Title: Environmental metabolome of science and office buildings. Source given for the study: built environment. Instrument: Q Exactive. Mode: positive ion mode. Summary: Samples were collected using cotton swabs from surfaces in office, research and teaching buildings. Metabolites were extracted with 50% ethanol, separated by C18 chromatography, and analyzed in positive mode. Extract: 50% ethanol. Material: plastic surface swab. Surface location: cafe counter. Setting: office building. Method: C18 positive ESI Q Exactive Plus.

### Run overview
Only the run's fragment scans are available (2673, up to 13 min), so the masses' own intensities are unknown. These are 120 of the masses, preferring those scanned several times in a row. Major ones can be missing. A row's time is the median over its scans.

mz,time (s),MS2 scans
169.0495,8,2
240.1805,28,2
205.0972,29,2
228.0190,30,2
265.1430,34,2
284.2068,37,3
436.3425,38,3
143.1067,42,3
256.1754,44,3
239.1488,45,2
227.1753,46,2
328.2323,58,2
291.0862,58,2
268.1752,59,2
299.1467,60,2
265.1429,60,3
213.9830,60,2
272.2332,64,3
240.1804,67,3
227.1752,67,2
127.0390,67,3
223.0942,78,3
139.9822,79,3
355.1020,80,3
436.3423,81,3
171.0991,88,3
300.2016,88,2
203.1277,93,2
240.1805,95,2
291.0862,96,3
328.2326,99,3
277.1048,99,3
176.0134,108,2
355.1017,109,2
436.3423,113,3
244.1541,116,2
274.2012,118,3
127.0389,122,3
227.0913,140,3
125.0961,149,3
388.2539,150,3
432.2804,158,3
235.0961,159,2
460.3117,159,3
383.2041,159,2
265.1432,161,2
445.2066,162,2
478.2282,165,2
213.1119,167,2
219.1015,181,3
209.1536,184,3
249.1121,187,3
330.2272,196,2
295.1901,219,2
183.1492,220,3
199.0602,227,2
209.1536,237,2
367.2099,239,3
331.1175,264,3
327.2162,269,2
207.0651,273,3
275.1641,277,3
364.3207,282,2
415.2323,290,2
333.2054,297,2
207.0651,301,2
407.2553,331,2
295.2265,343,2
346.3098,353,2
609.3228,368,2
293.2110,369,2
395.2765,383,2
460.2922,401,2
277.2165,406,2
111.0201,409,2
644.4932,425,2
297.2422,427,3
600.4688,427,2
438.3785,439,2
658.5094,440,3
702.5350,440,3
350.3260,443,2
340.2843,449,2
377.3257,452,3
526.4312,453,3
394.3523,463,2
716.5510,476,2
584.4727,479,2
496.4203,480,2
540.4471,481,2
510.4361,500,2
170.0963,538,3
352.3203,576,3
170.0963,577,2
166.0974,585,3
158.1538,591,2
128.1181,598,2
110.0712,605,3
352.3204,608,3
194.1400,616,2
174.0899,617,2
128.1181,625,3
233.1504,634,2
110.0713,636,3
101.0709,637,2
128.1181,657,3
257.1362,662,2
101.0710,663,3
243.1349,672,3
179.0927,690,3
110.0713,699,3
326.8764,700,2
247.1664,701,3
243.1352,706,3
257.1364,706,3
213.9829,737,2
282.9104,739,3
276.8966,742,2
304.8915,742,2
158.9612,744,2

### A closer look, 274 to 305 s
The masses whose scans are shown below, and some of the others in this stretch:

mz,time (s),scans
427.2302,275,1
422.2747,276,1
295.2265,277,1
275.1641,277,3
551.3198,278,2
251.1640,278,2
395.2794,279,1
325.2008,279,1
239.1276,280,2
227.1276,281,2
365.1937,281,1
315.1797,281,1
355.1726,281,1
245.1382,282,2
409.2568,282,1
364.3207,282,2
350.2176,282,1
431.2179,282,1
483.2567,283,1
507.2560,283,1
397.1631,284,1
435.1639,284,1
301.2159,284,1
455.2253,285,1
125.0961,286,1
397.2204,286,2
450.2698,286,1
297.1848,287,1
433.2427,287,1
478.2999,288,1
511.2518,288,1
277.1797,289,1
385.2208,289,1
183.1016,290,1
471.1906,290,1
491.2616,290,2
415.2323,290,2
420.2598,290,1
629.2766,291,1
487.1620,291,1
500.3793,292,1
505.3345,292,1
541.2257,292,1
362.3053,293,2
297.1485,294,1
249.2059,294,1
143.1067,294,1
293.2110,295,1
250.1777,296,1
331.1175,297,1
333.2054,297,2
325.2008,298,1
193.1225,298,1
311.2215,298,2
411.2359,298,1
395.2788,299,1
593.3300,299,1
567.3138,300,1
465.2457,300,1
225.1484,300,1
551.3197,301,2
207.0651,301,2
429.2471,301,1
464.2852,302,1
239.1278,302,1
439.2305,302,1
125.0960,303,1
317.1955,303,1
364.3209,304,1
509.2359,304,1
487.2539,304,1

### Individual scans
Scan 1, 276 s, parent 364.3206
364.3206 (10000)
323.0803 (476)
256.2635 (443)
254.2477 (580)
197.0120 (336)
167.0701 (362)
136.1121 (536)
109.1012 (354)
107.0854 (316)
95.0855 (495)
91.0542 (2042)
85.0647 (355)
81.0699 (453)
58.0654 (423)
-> Best ion formula, uncertain: C23H42NO2+. The call may need more than this one scan.
Annotated peaks: 58.0654: C3H8N+; 81.0699: C6H9+; 85.0647: C5H9O+; 91.0542: C7H7+; 95.0855: C7H11+; 107.0854: C8H11+; 109.1012: C8H13+; 136.1121: C9H14N+; 254.2477: C16H32NO+; 256.2635: C16H34NO+; 364.3206: C23H42NO2+ (precursor)

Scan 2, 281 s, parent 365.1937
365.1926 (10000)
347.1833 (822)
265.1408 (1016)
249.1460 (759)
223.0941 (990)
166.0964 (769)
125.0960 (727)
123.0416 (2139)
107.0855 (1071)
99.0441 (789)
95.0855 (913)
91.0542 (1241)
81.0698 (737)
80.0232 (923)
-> Best ion formula, uncertain: C18H30NaO6+. This scan alone may not settle the call.
Annotated peaks: 81.0698: C6H9+; 91.0542: C7H7+; 95.0855: C7H11+; 99.0441: C5H7O2+; 107.0855: C8H11+; 123.0416: C5H8NaO2+; 125.0960: C8H13O+; 223.0941: C10H16NaO4+; 249.1460: C13H22NaO3+; 265.1408: C13H22NaO4+; 347.1833: C18H28NaO5+; 365.1926: C18H30NaO6+ (precursor)

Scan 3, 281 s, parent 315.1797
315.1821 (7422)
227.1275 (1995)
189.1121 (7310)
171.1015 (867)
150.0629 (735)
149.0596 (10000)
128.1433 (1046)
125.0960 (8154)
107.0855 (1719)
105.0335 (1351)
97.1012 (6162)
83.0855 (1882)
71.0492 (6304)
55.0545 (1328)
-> By mass alone: 171.1015 C9H15O3+, 128.1433 C8H18N+, 125.0960 C8H13O+, 107.0855 C8H11+, 97.1012 C7H13+, 83.0855 C6H11+, 71.0492 C4H7O+, 55.0545 C4H7+.

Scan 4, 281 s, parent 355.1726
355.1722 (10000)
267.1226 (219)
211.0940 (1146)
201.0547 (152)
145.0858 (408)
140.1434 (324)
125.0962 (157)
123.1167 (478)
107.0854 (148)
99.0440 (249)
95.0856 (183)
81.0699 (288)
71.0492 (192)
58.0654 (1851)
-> Best ion formula, uncertain: C16H28NaO7+.
Annotated peaks: 71.0492: C4H7O+; 81.0699: C6H9+; 95.0856: C7H11+; 99.0440: C5H7O2+; 107.0854: C8H11+; 123.1167: C9H15+; 125.0962: C8H13O+; 145.0858: C7H13O3+; 211.0940: C9H16NaO4+; 267.1226: C14H19O5+; 355.1722: C16H28NaO7+ (precursor)

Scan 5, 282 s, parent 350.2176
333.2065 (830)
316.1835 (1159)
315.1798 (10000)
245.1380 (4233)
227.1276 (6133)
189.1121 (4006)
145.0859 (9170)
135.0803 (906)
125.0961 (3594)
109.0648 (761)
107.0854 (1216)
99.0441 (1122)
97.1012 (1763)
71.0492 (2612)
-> Best ion formula, uncertain: C16H32NO7+.
Annotated peaks: 71.0492: C4H7O+; 97.1012: C7H13+; 99.0441: C5H7O2+; 107.0854: C8H11+; 109.0648: C7H9O+; 125.0961: C8H13O+; 135.0803: C9H11O+; 145.0859: C7H13O3+; 189.1121: C9H17O4+; 245.1380: C12H21O5+; 315.1798: C16H27O6+

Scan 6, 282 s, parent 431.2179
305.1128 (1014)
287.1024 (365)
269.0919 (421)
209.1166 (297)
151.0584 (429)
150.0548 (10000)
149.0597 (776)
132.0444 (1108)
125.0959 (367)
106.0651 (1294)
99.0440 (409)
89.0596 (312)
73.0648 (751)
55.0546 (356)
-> Likely formula C23H30N2O6 ([M+H]+, ion C23H31N2O6+). Class: Benzene and substituted derivatives.
Annotated peaks: 73.0648: C4H9O+; 99.0440: C5H7O2+; 106.0651: C7H8N+; 132.0444: C8H6NO+; 149.0597: C9H9O2+; 150.0548: C8H8NO2+; 269.0919: C15H13N2O3+; 305.1128: C15H17N2O5+
Structure candidates for C23H30N2O6 [M+H]+, most likely first: 0.11 O=C(Nc1ccc(Cc2ccc(NC(=O)OCCCCO)cc2)cc1)OCCCCO; 0.03 CC(C)(CO)OC(=O)Nc1ccc(Cc2ccc(NC(=O)OC(C)(C)CO)cc2)cc1 (in silico); 0.86 other

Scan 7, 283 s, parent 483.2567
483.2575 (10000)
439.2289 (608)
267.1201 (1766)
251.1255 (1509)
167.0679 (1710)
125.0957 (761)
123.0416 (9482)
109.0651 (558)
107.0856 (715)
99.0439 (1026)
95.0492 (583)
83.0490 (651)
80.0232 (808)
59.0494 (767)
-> Best ion formula, uncertain: C23H40NaO9+.
Annotated peaks: 59.0494: C3H7O+; 83.0490: C5H7O+; 95.0492: C6H7O+; 99.0439: C5H7O2+; 107.0856: C8H11+; 109.0651: C7H9O+; 123.0416: C5H8NaO2+; 125.0957: C8H13O+; 167.0679: C7H12NaO3+; 251.1255: C12H20NaO4+; 267.1201: C12H20NaO5+; 439.2289: C21H36NaO8+; 483.2575: C23H40NaO9+ (precursor)

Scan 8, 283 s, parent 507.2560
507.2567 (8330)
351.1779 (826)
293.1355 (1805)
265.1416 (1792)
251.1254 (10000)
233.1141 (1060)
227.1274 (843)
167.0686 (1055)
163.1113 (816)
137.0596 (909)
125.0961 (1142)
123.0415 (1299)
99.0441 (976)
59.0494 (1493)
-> Likely formula C25H40O9 ([M+Na]+, ion C25H40NaO9+).
Annotated peaks: 59.0494: C3H7O+; 99.0441: C5H7O2+; 123.0415: C5H8NaO2+; 125.0961: C8H13O+; 137.0596: C8H9O2+; 163.1113: C11H15O+; 167.0686: C7H12NaO3+; 227.1274: C12H19O4+; 233.1141: C12H18NaO3+; 251.1254: C12H20NaO4+; 265.1416: C13H22NaO4+; 293.1355: C14H22NaO5+; 351.1779: C17H28NaO6+; 507.2567: C25H40NaO9+ (precursor)

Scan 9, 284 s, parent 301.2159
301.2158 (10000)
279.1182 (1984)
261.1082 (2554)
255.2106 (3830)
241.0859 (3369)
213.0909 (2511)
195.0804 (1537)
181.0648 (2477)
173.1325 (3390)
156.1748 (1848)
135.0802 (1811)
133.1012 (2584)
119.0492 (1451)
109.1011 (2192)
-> The ion is C20H29O2+. Class: Prenol lipids.
Annotated peaks: 109.1011: C8H13+; 119.0492: C8H7O+; 133.1012: C10H13+; 135.0802: C9H11O+; 173.1325: C13H17+; 255.2106: C19H27+; 301.2158: C20H29O2+ (precursor)

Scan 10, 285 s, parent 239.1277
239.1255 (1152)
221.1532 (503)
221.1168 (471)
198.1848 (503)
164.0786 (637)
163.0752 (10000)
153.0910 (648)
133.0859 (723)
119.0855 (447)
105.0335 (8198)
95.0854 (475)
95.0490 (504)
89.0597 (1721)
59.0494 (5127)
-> Likely formula C13H18O4 ([M+H]+, ion C13H19O4+). Class: Benzene and substituted derivatives.
Annotated peaks: 59.0494: C3H7O+; 89.0597: C4H9O2+; 95.0490: C6H7O+; 95.0854: C7H11+; 105.0335: C7H5O+; 119.0855: C9H11+; 133.0859: C6H13O3+; 153.0910: C9H13O2+; 163.0752: C10H11O2+; 221.1168: C13H17O3+; 239.1255: C13H19O4+ (precursor)
Structure candidates for C13H18O4 [M+H]+, most likely first: 0.10 1-(2-hydroxypropoxy)propan-2-yl benzoate, CC(O)COCC(C)OC(=O)c1ccccc1; 0.90 other

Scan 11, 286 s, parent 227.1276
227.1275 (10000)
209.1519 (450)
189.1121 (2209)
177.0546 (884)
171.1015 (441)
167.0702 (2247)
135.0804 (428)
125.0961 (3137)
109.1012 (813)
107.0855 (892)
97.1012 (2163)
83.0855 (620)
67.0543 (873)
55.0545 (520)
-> The ion is C12H19O4+. Possibly formed in the source.
Annotated peaks: 55.0545: C4H7+; 67.0543: C5H7+; 83.0855: C6H11+; 97.1012: C7H13+; 107.0855: C8H11+; 109.1012: C8H13+; 125.0961: C8H13O+; 135.0804: C9H11O+; 167.0702: C9H11O3+; 171.1015: C9H15O3+; 189.1121: C9H17O4+; 227.1275: C12H19O4+ (precursor)

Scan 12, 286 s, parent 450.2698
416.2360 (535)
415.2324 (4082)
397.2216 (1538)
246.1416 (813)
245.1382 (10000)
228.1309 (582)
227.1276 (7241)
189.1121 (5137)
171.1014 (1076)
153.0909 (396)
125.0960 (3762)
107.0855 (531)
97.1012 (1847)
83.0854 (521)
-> Best ion formula, uncertain: C21H40NO9+.
Annotated peaks: 83.0854: C6H11+; 97.1012: C7H13+; 107.0855: C8H11+; 125.0960: C8H13O+; 171.1014: C9H15O3+; 189.1121: C9H17O4+; 227.1276: C12H19O4+; 245.1382: C12H21O5+; 397.2216: C21H33O7+; 415.2324: C21H35O8+

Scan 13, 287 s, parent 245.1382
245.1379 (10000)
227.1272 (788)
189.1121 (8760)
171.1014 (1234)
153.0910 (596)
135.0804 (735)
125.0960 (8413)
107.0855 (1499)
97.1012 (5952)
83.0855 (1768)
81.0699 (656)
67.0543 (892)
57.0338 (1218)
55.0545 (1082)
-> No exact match. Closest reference: Diethyl 2-methyl-3-oxosuccinate, CCOC(=O)C(=O)C(C)C(=O)OCC ([M+H]+ 203.0914), shifted by +42.0470 (+C3H6). Formula C12H20O5, [M+H]+. The scaffold is a hypothesis.
Annotated peaks: 55.0545: C4H7+; 57.0338: C3H5O+; 67.0543: C5H7+; 81.0699: C6H9+; 83.0855: C6H11+; 97.1012: C7H13+; 107.0855: C8H11+; 125.0960: C8H13O+; 135.0804: C9H11O+; 153.0910: C9H13O2+; 171.1014: C9H15O3+; 189.1121: C9H17O4+; 245.1379: C12H21O5+ (precursor)

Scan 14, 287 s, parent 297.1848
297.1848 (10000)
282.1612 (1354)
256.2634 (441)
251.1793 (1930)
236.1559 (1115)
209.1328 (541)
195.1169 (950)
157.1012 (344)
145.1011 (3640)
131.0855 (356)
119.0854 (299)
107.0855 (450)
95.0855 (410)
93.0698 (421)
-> The ion is C20H25O2+.
Annotated peaks: 93.0698: C7H9+; 95.0855: C7H11+; 107.0855: C8H11+; 119.0854: C9H11+; 131.0855: C10H11+; 145.1011: C11H13+; 157.1012: C12H13+; 195.1169: C15H15+; 209.1328: C16H17+; 236.1559: C18H20+•; 251.1793: C19H23+; 282.1612: C19H22O2+•; 297.1848: C20H25O2+ (precursor)

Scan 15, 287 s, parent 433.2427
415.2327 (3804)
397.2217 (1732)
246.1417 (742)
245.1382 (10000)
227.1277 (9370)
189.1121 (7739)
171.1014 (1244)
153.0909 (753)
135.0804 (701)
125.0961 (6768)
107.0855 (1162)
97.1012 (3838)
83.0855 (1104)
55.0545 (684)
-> Best ion formula, uncertain: C21H37O9+.
Annotated peaks: 55.0545: C4H7+; 83.0855: C6H11+; 97.1012: C7H13+; 107.0855: C8H11+; 125.0961: C8H13O+; 135.0804: C9H11O+; 153.0909: C9H13O2+; 171.1014: C9H15O3+; 189.1121: C9H17O4+; 227.1277: C12H19O4+; 245.1382: C12H21O5+; 397.2217: C21H33O7+; 415.2327: C21H35O8+

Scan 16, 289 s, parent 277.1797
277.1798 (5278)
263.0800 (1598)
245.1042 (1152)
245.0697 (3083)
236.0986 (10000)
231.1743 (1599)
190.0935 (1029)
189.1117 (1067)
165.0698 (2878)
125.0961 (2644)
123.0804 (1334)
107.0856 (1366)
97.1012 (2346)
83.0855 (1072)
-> The ion is C17H25O3+.

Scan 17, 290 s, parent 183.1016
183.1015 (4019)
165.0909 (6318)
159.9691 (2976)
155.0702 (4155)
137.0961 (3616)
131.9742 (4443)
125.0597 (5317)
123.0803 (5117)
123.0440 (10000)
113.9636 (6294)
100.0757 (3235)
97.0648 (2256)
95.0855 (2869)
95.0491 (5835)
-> Likely formula C10H14O3 ([M+H]+, ion C10H15O3+).
Annotated peaks: 95.0491: C6H7O+; 95.0855: C7H11+; 97.0648: C6H9O+; 123.0440: C7H7O2+; 123.0803: C8H11O+; 125.0597: C7H9O2+; 137.0961: C9H13O+; 155.0702: C8H11O3+; 165.0909: C10H13O2+; 183.1015: C10H15O3+ (precursor)

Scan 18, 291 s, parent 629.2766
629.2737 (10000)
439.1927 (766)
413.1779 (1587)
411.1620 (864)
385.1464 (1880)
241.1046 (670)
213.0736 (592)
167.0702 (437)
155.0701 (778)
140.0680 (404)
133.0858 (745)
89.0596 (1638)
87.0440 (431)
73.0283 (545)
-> By mass alone: 155.0701 C8H11O3+, 133.0858 C6H13O3+, 89.0596 C4H9O2+, 87.0440 C4H7O2+, 73.0283 C3H5O2+. Often a marker: 133.0858 (polyethylene glycol unit), 89.0596 (polyethylene glycol unit); isomers are possible.

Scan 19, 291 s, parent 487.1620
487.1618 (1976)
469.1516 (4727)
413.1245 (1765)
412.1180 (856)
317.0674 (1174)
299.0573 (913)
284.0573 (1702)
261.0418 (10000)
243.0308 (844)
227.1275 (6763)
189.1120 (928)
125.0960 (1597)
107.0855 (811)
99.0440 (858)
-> Neutral losses: H2O to 469.1516. By mass alone: 125.0960 C8H13O+, 107.0855 C8H11+, 99.0440 C5H7O2+. Tentative formulas, best first: C29H24N2NaO4+, score 0.17; C21H28N4NaO6S+, score 0.08.

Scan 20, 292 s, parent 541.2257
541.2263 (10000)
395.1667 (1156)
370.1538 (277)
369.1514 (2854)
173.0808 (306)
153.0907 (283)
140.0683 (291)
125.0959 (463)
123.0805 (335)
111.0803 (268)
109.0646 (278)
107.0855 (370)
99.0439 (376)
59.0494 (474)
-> Likely formula C24H38O12 ([M+Na]+, ion C24H38NaO12+). This scan alone may not settle the call.
Annotated peaks: 59.0494: C3H7O+; 99.0439: C5H7O2+; 107.0855: C8H11+; 109.0646: C7H9O+; 111.0803: C7H11O+; 123.0805: C8H11O+; 125.0959: C8H13O+; 153.0907: C9H13O2+; 173.0808: C8H13O4+; 369.1514: C16H26NaO8+; 395.1667: C18H28NaO8+; 541.2263: C24H38NaO12+ (precursor)
Structure candidates for C24H38O12 [M+Na]+, most likely first: 0.14 O=C(O)CCCCC(=O)OCCOC(=O)CCCCCCC(=O)OCCOC(=O)CCCCC(=O)O (in silico); 0.86 other

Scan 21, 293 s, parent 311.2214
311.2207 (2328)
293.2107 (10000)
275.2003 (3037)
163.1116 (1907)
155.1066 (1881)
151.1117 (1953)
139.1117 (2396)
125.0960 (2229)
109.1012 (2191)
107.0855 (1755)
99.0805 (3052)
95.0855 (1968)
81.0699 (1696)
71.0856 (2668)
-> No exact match. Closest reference: FA 18:2;O ([M+H]+ 297.2424), shifted by +13.9793 (+O -H2). Ion C18H31O4+, neutral C18H30O4. Treat the relationship as a lead only.
Annotated peaks: 71.0856: C5H11+; 81.0699: C6H9+; 95.0855: C7H11+; 99.0805: C6H11O+; 107.0855: C8H11+; 109.1012: C8H13+; 125.0960: C8H13O+; 151.1117: C10H15O+; 163.1116: C11H15O+; 275.2003: C18H27O2+; 293.2107: C18H29O3+; 311.2207: C18H31O4+ (precursor)

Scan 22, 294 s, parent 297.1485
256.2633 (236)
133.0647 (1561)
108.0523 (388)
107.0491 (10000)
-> Likely formula C19H20O3 ([M+H]+, ion C19H21O3+).
Annotated peaks: 107.0491: C7H7O+; 133.0647: C9H9O+
Structure candidates for C19H20O3 [M+H]+, most likely first: 0.37 Platyphyllenone, O=C(C=CCCc1ccc(O)cc1)CCc1ccc(O)cc1; 0.63 other

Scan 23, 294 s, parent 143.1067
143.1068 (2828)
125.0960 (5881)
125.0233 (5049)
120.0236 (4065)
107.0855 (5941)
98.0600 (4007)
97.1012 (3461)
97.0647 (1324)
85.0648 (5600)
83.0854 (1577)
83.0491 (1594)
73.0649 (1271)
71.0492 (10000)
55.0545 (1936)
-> Likely formula C8H14O2 ([M+H]+, ion C8H15O2+).
Annotated peaks: 55.0545: C4H7+; 71.0492: C4H7O+; 73.0649: C4H9O+; 83.0491: C5H7O+; 83.0854: C6H11+; 85.0648: C5H9O+; 97.0647: C6H9O+; 97.1012: C7H13+; 107.0855: C8H11+; 125.0960: C8H13O+; 143.1068: C8H15O2+ (precursor)

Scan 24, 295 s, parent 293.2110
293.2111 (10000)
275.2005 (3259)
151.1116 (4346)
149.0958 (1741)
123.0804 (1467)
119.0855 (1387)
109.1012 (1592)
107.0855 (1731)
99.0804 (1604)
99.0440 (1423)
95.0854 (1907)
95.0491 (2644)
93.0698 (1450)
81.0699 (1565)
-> Comes out with scan 21, and together they fit one molecule, C18H30O4, as [M+H]+ there and [M+H-H2O]+ here. That would make the ion C18H29O3+.
Annotated peaks: 81.0699: C6H9+; 93.0698: C7H9+; 95.0491: C6H7O+; 95.0854: C7H11+; 99.0440: C5H7O2+; 99.0804: C6H11O+; 107.0855: C8H11+; 109.1012: C8H13+; 119.0855: C9H11+; 123.0804: C8H11O+; 149.0958: C10H13O+; 151.1116: C10H15O+; 275.2005: C18H27O2+; 293.2111: C18H29O3+ (precursor)

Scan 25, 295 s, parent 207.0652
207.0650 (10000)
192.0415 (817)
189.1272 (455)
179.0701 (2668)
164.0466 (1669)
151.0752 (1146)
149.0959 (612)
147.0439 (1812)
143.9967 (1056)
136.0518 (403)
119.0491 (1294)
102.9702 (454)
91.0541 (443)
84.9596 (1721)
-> Likely formula C11H10O4 ([M+H]+, ion C11H11O4+).
Annotated peaks: 91.0541: C7H7+; 119.0491: C8H7O+; 136.0518: C8H8O2+•; 147.0439: C9H7O2+; 151.0752: C9H11O2+; 164.0466: C9H8O3+•; 179.0701: C10H11O3+; 192.0415: C10H8O4+•; 207.0650: C11H11O4+ (precursor)

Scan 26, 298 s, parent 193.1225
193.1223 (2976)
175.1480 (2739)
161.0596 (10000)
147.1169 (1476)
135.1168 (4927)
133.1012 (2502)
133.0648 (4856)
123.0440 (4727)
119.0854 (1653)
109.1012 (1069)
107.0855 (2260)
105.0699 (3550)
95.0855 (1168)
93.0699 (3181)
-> The ion is C12H17O2+.
Annotated peaks: 93.0699: C7H9+; 95.0855: C7H11+; 105.0699: C8H9+; 107.0855: C8H11+; 109.1012: C8H13+; 119.0854: C9H11+; 123.0440: C7H7O2+; 133.0648: C9H9O+; 133.1012: C10H13+; 135.1168: C10H15+; 147.1169: C11H15+; 193.1223: C12H17O2+ (precursor)

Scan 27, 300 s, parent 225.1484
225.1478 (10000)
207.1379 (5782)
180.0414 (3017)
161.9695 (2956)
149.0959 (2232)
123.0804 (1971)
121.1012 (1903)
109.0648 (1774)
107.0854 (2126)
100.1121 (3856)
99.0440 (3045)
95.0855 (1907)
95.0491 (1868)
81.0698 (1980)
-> The ion is C13H21O3+.
Annotated peaks: 81.0698: C6H9+; 95.0491: C6H7O+; 95.0855: C7H11+; 99.0440: C5H7O2+; 107.0854: C8H11+; 109.0648: C7H9O+; 121.1012: C9H13+; 123.0804: C8H11O+; 149.0959: C10H13O+; 207.1379: C13H19O2+; 225.1478: C13H21O3+ (precursor)

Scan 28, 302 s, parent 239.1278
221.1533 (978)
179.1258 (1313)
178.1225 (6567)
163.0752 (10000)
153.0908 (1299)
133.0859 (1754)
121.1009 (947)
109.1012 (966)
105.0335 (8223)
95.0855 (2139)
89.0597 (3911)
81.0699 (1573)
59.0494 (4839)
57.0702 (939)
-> Likely formula C13H18O4 ([M+H]+, ion C13H19O4+). Class: Benzene and substituted derivatives.
Annotated peaks: 57.0702: C4H9+; 59.0494: C3H7O+; 81.0699: C6H9+; 89.0597: C4H9O2+; 95.0855: C7H11+; 105.0335: C7H5O+; 109.1012: C8H13+; 121.1009: C9H13+; 133.0859: C6H13O3+; 153.0908: C9H13O2+; 163.0752: C10H11O2+

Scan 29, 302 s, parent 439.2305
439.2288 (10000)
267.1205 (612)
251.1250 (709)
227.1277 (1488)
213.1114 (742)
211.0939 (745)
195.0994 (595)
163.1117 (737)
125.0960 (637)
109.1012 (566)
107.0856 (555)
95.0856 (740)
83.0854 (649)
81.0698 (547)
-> Likely formula C21H36O8 ([M+Na]+, ion C21H36NaO8+). This scan alone may not settle the call.
Annotated peaks: 81.0698: C6H9+; 83.0854: C6H11+; 95.0856: C7H11+; 107.0856: C8H11+; 109.1012: C8H13+; 125.0960: C8H13O+; 163.1117: C11H15O+; 195.0994: C9H16NaO3+; 211.0939: C9H16NaO4+; 213.1114: C11H17O4+; 227.1277: C12H19O4+; 251.1250: C12H20NaO4+; 267.1205: C12H20NaO5+; 439.2288: C21H36NaO8+ (precursor)

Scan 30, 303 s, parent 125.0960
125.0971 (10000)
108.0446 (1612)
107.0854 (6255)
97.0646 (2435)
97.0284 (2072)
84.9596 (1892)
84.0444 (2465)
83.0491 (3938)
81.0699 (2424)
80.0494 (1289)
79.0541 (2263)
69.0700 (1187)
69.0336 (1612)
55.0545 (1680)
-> The ion is C8H13O+.
Annotated peaks: 55.0545: C4H7+; 69.0336: C4H5O+; 69.0700: C5H9+; 79.0541: C6H7+; 81.0699: C6H9+; 83.0491: C5H7O+; 97.0646: C6H9O+; 107.0854: C8H11+; 125.0971: C8H13O+ (precursor)

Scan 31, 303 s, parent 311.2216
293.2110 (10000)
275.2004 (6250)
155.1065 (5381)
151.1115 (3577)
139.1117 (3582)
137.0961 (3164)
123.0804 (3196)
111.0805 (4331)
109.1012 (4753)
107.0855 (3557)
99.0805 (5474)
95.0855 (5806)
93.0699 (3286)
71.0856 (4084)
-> The ion is C18H31O4+.
Annotated peaks: 71.0856: C5H11+; 93.0699: C7H9+; 95.0855: C7H11+; 99.0805: C6H11O+; 107.0855: C8H11+; 109.1012: C8H13+; 111.0805: C7H11O+; 123.0804: C8H11O+; 137.0961: C9H13O+; 139.1117: C9H15O+; 151.1115: C10H15O+; 155.1065: C9H15O2+; 275.2004: C18H27O2+; 293.2110: C18H29O3+

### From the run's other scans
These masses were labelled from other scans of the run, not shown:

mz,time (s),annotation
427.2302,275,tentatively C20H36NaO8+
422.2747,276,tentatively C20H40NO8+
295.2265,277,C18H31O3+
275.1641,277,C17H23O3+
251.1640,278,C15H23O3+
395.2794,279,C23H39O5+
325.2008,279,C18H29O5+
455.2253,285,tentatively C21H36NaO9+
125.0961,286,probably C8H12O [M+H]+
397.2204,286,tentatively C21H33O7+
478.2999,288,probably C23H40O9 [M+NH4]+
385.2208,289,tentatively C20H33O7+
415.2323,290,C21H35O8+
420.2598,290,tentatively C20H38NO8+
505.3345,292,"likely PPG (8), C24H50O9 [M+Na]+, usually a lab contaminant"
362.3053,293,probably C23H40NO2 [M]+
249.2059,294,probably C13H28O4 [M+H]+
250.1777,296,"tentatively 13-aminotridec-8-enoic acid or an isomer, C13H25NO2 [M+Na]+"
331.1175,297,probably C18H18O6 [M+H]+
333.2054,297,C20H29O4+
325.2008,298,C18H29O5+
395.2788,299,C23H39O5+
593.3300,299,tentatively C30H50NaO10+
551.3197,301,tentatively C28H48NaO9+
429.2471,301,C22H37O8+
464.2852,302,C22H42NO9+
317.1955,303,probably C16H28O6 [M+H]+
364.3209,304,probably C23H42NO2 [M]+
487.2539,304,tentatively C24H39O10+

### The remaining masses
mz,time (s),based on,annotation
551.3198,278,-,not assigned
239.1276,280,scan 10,probably C13H18O4 [M+H]+
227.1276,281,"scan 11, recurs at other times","C12H19O4+ (perhaps background, or a peak's tail)"
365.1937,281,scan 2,tentatively C18H30NaO6+
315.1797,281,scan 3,not assigned
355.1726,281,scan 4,tentatively C16H28NaO7+
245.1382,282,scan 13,probably C12H20O5 [M+H]+
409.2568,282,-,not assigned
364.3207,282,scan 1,tentatively C23H42NO2+
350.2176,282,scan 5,tentatively C16H32NO7+
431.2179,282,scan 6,probably C23H30N2O6 [M+H]+
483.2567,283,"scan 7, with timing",probably [M+Na]+ of the molecule that gives 478.2999 (C23H40O9)
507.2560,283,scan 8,probably C25H40O9 [M+Na]+
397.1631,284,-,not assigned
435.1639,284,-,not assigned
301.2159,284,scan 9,C20H29O2+
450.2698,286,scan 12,tentatively C21H40NO9+
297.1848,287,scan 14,C20H25O2+
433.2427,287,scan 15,tentatively C21H37O9+
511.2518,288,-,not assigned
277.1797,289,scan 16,probably C17H25O3+
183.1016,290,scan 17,probably C10H14O3 [M+H]+
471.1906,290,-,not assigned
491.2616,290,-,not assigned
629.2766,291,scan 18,not assigned
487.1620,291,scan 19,not assigned
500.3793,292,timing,"probably [M+NH4]+ of the molecule that gives 505.3345 (likely PPG (8)), usually a lab contaminant"
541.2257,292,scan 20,probably C24H38O12 [M+Na]+
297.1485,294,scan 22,probably C19H20O3 [M+H]+
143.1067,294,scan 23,probably C8H14O2 [M+H]+
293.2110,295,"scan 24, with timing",probably [M+H-H2O]+ of the molecule that gives 311.2215 (C18H30O4)
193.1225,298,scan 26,C12H17O2+
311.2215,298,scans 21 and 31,probably C18H30O4 [M+H]+
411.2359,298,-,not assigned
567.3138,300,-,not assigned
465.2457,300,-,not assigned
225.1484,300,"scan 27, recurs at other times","C13H21O3+ (perhaps background, or a peak's tail)"
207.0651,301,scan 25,probably C11H10O4 [M+H]+
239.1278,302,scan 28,probably C13H18O4 [M+H]+
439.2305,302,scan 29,probably C21H36O8 [M+Na]+
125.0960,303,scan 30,C8H13O+
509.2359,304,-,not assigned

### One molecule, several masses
- At 288 s, 2 masses probably come from one molecule, C23H40O9: 478.2999 [M+NH4]+ and 483.2567 [M+Na]+.
- At 292 s, 2 masses probably come from one molecule, likely PPG (8) (C24H50O9), usually a lab contaminant: 505.3345 [M+Na]+ and 500.3793 [M+NH4]+.
- At 298 s, 2 masses probably come from one molecule, C18H30O4: 311.2215 [M+H]+ and 293.2110 [M+H-H2O]+.